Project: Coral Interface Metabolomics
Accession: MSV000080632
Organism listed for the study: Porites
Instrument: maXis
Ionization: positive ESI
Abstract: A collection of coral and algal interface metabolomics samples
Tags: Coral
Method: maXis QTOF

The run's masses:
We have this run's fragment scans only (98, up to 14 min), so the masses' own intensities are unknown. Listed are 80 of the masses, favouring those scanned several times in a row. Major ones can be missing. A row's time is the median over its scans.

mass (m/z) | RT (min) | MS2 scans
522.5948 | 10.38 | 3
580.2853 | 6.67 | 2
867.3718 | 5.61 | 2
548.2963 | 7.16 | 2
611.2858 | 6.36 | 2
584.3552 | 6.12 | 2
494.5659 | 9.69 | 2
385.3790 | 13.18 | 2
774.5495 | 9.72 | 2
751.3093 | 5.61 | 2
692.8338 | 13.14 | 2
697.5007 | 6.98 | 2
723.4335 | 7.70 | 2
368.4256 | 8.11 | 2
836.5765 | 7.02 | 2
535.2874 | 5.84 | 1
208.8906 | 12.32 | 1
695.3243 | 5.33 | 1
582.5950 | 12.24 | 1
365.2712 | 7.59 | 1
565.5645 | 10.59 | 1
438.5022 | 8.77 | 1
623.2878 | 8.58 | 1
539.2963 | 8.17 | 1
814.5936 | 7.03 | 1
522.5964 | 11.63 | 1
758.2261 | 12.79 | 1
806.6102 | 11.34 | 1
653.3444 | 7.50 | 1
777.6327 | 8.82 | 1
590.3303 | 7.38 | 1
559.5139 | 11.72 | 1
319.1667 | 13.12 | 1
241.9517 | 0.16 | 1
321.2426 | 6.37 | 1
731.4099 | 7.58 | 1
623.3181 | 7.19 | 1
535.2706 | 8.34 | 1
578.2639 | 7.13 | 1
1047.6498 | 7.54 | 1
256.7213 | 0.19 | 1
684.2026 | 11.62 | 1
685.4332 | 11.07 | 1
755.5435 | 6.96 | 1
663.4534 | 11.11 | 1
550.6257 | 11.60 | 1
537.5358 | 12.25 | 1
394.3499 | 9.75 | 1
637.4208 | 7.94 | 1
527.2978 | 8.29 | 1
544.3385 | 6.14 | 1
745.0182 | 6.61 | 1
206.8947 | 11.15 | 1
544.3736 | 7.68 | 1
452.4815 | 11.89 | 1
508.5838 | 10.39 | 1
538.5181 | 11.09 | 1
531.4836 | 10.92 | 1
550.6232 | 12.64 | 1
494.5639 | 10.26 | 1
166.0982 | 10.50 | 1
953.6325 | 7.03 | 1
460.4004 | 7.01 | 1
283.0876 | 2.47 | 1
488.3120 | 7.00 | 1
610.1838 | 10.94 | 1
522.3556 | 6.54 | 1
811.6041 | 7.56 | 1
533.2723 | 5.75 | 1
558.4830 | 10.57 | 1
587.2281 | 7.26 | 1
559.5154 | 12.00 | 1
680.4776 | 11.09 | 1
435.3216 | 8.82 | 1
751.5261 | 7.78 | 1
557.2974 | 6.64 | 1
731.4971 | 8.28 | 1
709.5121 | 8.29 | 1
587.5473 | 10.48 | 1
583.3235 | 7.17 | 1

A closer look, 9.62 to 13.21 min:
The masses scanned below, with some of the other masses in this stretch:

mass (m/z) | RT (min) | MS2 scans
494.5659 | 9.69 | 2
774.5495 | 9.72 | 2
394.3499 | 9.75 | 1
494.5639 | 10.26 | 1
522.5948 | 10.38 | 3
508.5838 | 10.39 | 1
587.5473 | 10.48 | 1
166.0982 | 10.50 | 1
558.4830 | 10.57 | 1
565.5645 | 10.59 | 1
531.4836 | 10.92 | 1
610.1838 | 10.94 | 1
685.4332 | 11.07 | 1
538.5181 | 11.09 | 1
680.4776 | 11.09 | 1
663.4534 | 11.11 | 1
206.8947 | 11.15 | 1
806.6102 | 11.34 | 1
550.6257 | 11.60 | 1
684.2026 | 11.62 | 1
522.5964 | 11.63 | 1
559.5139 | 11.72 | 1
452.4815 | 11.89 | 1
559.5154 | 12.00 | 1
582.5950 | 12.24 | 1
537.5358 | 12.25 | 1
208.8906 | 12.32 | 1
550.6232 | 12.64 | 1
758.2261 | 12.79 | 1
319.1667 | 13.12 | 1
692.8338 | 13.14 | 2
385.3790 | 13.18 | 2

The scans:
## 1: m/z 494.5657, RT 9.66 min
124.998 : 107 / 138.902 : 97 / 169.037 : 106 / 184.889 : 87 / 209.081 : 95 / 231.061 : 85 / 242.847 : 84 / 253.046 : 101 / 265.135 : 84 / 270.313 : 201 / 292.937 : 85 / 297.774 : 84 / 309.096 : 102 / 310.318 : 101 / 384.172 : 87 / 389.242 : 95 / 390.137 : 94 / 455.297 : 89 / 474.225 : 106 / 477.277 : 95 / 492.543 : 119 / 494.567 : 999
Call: Best ion formula, uncertain: C34H72N+. This scan alone may not settle the call.

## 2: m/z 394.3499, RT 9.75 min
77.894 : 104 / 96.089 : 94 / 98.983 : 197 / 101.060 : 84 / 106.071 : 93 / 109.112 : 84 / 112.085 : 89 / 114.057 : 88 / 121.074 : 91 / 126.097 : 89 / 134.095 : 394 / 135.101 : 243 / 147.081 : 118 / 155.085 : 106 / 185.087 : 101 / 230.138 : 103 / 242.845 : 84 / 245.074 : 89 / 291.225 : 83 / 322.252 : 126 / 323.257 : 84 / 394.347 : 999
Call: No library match. No formula scored well. By mass alone: 155.085 C12H11+, 135.101 C6H15O3+, 101.060 C5H9O2+.

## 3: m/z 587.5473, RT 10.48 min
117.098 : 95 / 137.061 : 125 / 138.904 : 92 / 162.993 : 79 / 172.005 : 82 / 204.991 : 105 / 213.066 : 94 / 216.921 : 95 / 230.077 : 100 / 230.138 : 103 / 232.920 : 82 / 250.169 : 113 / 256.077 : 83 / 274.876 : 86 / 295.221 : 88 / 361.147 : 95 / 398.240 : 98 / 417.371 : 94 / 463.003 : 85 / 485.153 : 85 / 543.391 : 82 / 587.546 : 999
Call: Best ion formula, uncertain: C36H72N2NaO2+. Another ion of the same compound would help confirm this.

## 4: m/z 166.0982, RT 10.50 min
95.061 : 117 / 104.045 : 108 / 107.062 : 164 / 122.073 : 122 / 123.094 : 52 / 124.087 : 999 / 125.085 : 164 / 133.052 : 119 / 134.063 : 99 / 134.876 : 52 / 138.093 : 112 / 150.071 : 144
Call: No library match. No formula scored well. Precursor loses C2H2O to 124.087. By mass alone: 124.087 C6H10N3+, 95.061 C5H7N2+.

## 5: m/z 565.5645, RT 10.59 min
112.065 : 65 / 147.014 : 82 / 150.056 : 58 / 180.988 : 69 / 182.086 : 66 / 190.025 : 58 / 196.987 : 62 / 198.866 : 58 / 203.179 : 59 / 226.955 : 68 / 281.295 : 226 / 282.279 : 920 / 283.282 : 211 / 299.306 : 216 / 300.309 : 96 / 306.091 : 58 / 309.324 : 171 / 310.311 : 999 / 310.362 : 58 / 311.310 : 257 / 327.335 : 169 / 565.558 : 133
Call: [M+H]+ of C36H72N2O2; a weak lead is N-[2-(hexadecanoylamino)ethyl]octadecanamide, CCCCCCCCCCCCCCCCCC(=O)NCCNC(=O)CCCCCCCCCCCCCCC or something close to it. This scan alone may not settle the call. (p = 0.69).
Peak assignments: m/z 310.311 C20H40NO+ | m/z 299.306 C18H39N2O+ | m/z 282.279 C18H36NO+ | m/z 281.295 C18H37N2+ | m/z 203.179 C15H23+

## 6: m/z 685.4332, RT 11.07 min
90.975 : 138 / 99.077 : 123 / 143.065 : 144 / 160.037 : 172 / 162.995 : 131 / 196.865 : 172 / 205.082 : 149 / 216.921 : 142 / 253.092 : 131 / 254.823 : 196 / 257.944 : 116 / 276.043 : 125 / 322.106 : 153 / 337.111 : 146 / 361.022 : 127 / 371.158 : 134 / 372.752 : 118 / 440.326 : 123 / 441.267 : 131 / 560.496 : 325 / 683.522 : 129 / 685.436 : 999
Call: Composition C42H63NaO4P+; not identified further. Another ion of the same compound would help confirm this. Some main peaks are unassigned, so the spectrum may be mixed.

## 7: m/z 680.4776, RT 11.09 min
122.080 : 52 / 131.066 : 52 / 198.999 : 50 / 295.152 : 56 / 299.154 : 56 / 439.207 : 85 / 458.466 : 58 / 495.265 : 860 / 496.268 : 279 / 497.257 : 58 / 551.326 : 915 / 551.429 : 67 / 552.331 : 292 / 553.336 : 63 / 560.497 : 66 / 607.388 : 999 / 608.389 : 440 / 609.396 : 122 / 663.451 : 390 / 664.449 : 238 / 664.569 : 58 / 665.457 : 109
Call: Best ion formula, uncertain: C42H67NO4P+. (p = 0.86).
Peak assignments: m/z 664.449 C41H63NO4P+ | m/z 663.451 C42H64O4P+ | m/z 609.396 C37H56NO4P+• | m/z 551.326 C34H48O4P+ | m/z 495.265 C30H40O4P+

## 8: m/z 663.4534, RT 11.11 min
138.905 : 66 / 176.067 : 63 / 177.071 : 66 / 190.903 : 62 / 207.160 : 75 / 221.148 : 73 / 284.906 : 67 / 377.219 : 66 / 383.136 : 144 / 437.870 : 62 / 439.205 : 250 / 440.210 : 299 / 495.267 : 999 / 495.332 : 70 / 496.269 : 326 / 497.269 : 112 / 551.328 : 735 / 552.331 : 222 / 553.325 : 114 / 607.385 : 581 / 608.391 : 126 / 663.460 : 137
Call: [M+H]+ of C42H63O4P, probably Tris(2,4-di-tert-butylphenyl)phosphate, CC(C)(C)c1ccc(OP(=O)(Oc2ccc(C(C)(C)C)cc2C(C)(C)C)Oc2ccc(C(C)(C)C)cc2C(C)(C)C)c(C(C)(C)C)c1. (p = 0.80).
Peak assignments: m/z 663.460 C42H64O4P+ precursor | m/z 551.328 C34H48O4P+ | m/z 495.267 C30H40O4P+ | m/z 440.210 C26H33O4P+• | m/z 439.205 C26H32O4P+ | m/z 177.071 C14H9+
Structure candidates for C42H63O4P [M+H]+, most likely first: Tris(2,4-di-tert-butylphenyl)phosphate, CC(C)(C)c1ccc(OP(=O)(Oc2ccc(C(C)(C)C)cc2C(C)(C)C)Oc2ccc(C(C)(C)C)cc2C(C)(C)C)c(C(C)(C)C)c1 (0.80) | something else (0.20)

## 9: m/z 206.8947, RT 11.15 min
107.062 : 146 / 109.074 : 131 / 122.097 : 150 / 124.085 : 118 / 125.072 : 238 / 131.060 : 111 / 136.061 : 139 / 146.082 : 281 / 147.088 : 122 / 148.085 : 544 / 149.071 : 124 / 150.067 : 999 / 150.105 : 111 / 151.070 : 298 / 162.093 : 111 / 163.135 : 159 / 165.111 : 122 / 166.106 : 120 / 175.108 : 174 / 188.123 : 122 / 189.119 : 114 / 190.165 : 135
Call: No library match. No formula scored well.

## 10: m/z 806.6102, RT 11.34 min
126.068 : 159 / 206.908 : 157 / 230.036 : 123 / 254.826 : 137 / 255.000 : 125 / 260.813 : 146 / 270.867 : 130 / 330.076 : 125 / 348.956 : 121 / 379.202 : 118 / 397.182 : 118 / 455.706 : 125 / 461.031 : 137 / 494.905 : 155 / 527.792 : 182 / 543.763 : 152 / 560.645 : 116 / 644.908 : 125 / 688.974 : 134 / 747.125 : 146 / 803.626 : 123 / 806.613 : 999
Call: Best ion formula, uncertain: C45H85NNaO9+. Another ion of the same compound would help confirm this. Some main peaks are unassigned, so the spectrum may be mixed.

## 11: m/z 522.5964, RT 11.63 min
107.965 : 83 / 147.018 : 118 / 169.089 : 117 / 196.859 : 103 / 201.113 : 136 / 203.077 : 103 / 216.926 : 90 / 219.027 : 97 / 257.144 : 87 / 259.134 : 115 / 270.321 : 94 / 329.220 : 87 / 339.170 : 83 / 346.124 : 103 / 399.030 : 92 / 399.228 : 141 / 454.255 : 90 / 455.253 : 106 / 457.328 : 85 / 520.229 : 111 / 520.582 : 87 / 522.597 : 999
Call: Best ion formula, uncertain: C36H76N+.

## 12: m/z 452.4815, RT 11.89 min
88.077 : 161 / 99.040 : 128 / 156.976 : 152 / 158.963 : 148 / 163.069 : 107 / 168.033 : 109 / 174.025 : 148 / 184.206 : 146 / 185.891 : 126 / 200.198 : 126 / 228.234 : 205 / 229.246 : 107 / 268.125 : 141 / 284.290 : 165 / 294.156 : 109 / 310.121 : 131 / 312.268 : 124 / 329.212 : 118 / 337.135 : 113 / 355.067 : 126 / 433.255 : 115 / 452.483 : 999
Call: Best ion formula, uncertain: C30H62NO+. This scan alone may not settle the call. Some main peaks are unassigned, so the spectrum may be mixed.

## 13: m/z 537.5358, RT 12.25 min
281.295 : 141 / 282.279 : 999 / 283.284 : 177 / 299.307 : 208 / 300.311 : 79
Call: Likely formula C34H68N2O2 ([M+H]+, ion C34H69N2O2+). This scan alone may not settle the call. (p = 0.75).
Peak assignments: m/z 299.307 C18H39N2O+ | m/z 282.279 C18H36NO+ | m/z 281.295 C18H37N2+
Structure candidates for C34H68N2O2 [M+H]+, most likely first: N-[2-(hexadecanoylamino)ethyl]hexadecanamide, CCCCCCCCCCCCCCCC(=O)NCCNC(=O)CCCCCCCCCCCCCCC (0.26) | 2-hexyl-N-[2-(2-hexyldecanoylamino)ethyl]decanamide, CCCCCCCCC(CCCCCC)C(=O)NCCNC(=O)C(CCCCCC)CCCCCCCC (0.04) | something else (0.70)

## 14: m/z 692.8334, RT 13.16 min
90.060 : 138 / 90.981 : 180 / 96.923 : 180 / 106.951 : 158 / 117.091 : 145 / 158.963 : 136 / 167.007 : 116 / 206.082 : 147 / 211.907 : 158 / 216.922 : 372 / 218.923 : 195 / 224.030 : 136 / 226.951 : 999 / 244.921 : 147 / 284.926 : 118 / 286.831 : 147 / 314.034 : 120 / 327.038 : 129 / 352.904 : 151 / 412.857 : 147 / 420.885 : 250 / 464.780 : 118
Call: Likely inorganic or metal-containing ion. (p = 0.65)

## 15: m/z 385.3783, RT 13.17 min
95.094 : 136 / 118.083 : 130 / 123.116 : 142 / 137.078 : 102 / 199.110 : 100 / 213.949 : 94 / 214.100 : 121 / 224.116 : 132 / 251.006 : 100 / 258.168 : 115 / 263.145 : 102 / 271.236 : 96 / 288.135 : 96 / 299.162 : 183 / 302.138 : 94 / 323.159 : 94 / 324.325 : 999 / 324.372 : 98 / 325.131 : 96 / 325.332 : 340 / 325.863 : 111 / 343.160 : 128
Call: Best ion formula, uncertain: C23H49N2O2+.

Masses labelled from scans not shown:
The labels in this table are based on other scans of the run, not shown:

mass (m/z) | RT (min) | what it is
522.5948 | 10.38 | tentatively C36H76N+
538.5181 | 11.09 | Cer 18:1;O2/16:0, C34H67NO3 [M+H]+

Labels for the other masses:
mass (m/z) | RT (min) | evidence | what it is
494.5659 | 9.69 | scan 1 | tentatively C34H72N+
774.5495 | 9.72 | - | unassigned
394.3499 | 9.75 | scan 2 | unassigned
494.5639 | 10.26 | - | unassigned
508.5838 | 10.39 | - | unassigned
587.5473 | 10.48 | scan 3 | tentatively C36H72N2NaO2+
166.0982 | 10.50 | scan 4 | unassigned
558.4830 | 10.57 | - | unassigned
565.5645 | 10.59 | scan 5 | tentatively N-[2-(hexadecanoylamino)ethyl]octadecanamide or an isomer, C36H72N2O2 [M+H]+, usually a lab contaminant
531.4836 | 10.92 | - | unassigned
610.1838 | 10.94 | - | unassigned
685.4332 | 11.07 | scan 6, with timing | probably [M+Na]+ of the molecule that gives 663.4534 (likely Tris(2,4-di-tert-butylphenyl)phosphate), usually a lab contaminant
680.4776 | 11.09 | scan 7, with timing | probably [M+NH4]+ of the molecule that gives 663.4534 (likely Tris(2,4-di-tert-butylphenyl)phosphate), usually a lab contaminant
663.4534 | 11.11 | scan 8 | likely Tris(2,4-di-tert-butylphenyl)phosphate, C42H63O4P [M+H]+, usually a lab contaminant
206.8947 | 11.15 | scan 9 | unassigned
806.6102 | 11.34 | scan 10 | tentatively C45H85NNaO9+ (the spectrum may be mixed)
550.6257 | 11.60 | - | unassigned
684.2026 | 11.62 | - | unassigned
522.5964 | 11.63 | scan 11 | tentatively C36H76N+
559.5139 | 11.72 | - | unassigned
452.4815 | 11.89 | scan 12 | tentatively C30H62NO+ (the spectrum may be mixed)
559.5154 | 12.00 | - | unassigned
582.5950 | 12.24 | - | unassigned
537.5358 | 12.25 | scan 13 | probably C34H68N2O2 [M+H]+
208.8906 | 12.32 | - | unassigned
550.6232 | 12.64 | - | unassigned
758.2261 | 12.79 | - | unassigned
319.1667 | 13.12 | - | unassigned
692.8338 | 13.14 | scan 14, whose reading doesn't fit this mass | unassigned
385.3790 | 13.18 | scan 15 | tentatively C23H49N2O2+

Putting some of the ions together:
- At 11.11 min, 3 masses probably come from one molecule, likely Tris(2,4-di-tert-butylphenyl)phosphate (C42H63O4P), usually a lab contaminant: 663.4534 [M+H]+, 685.4332 [M+Na]+ and 680.4776 [M+NH4]+.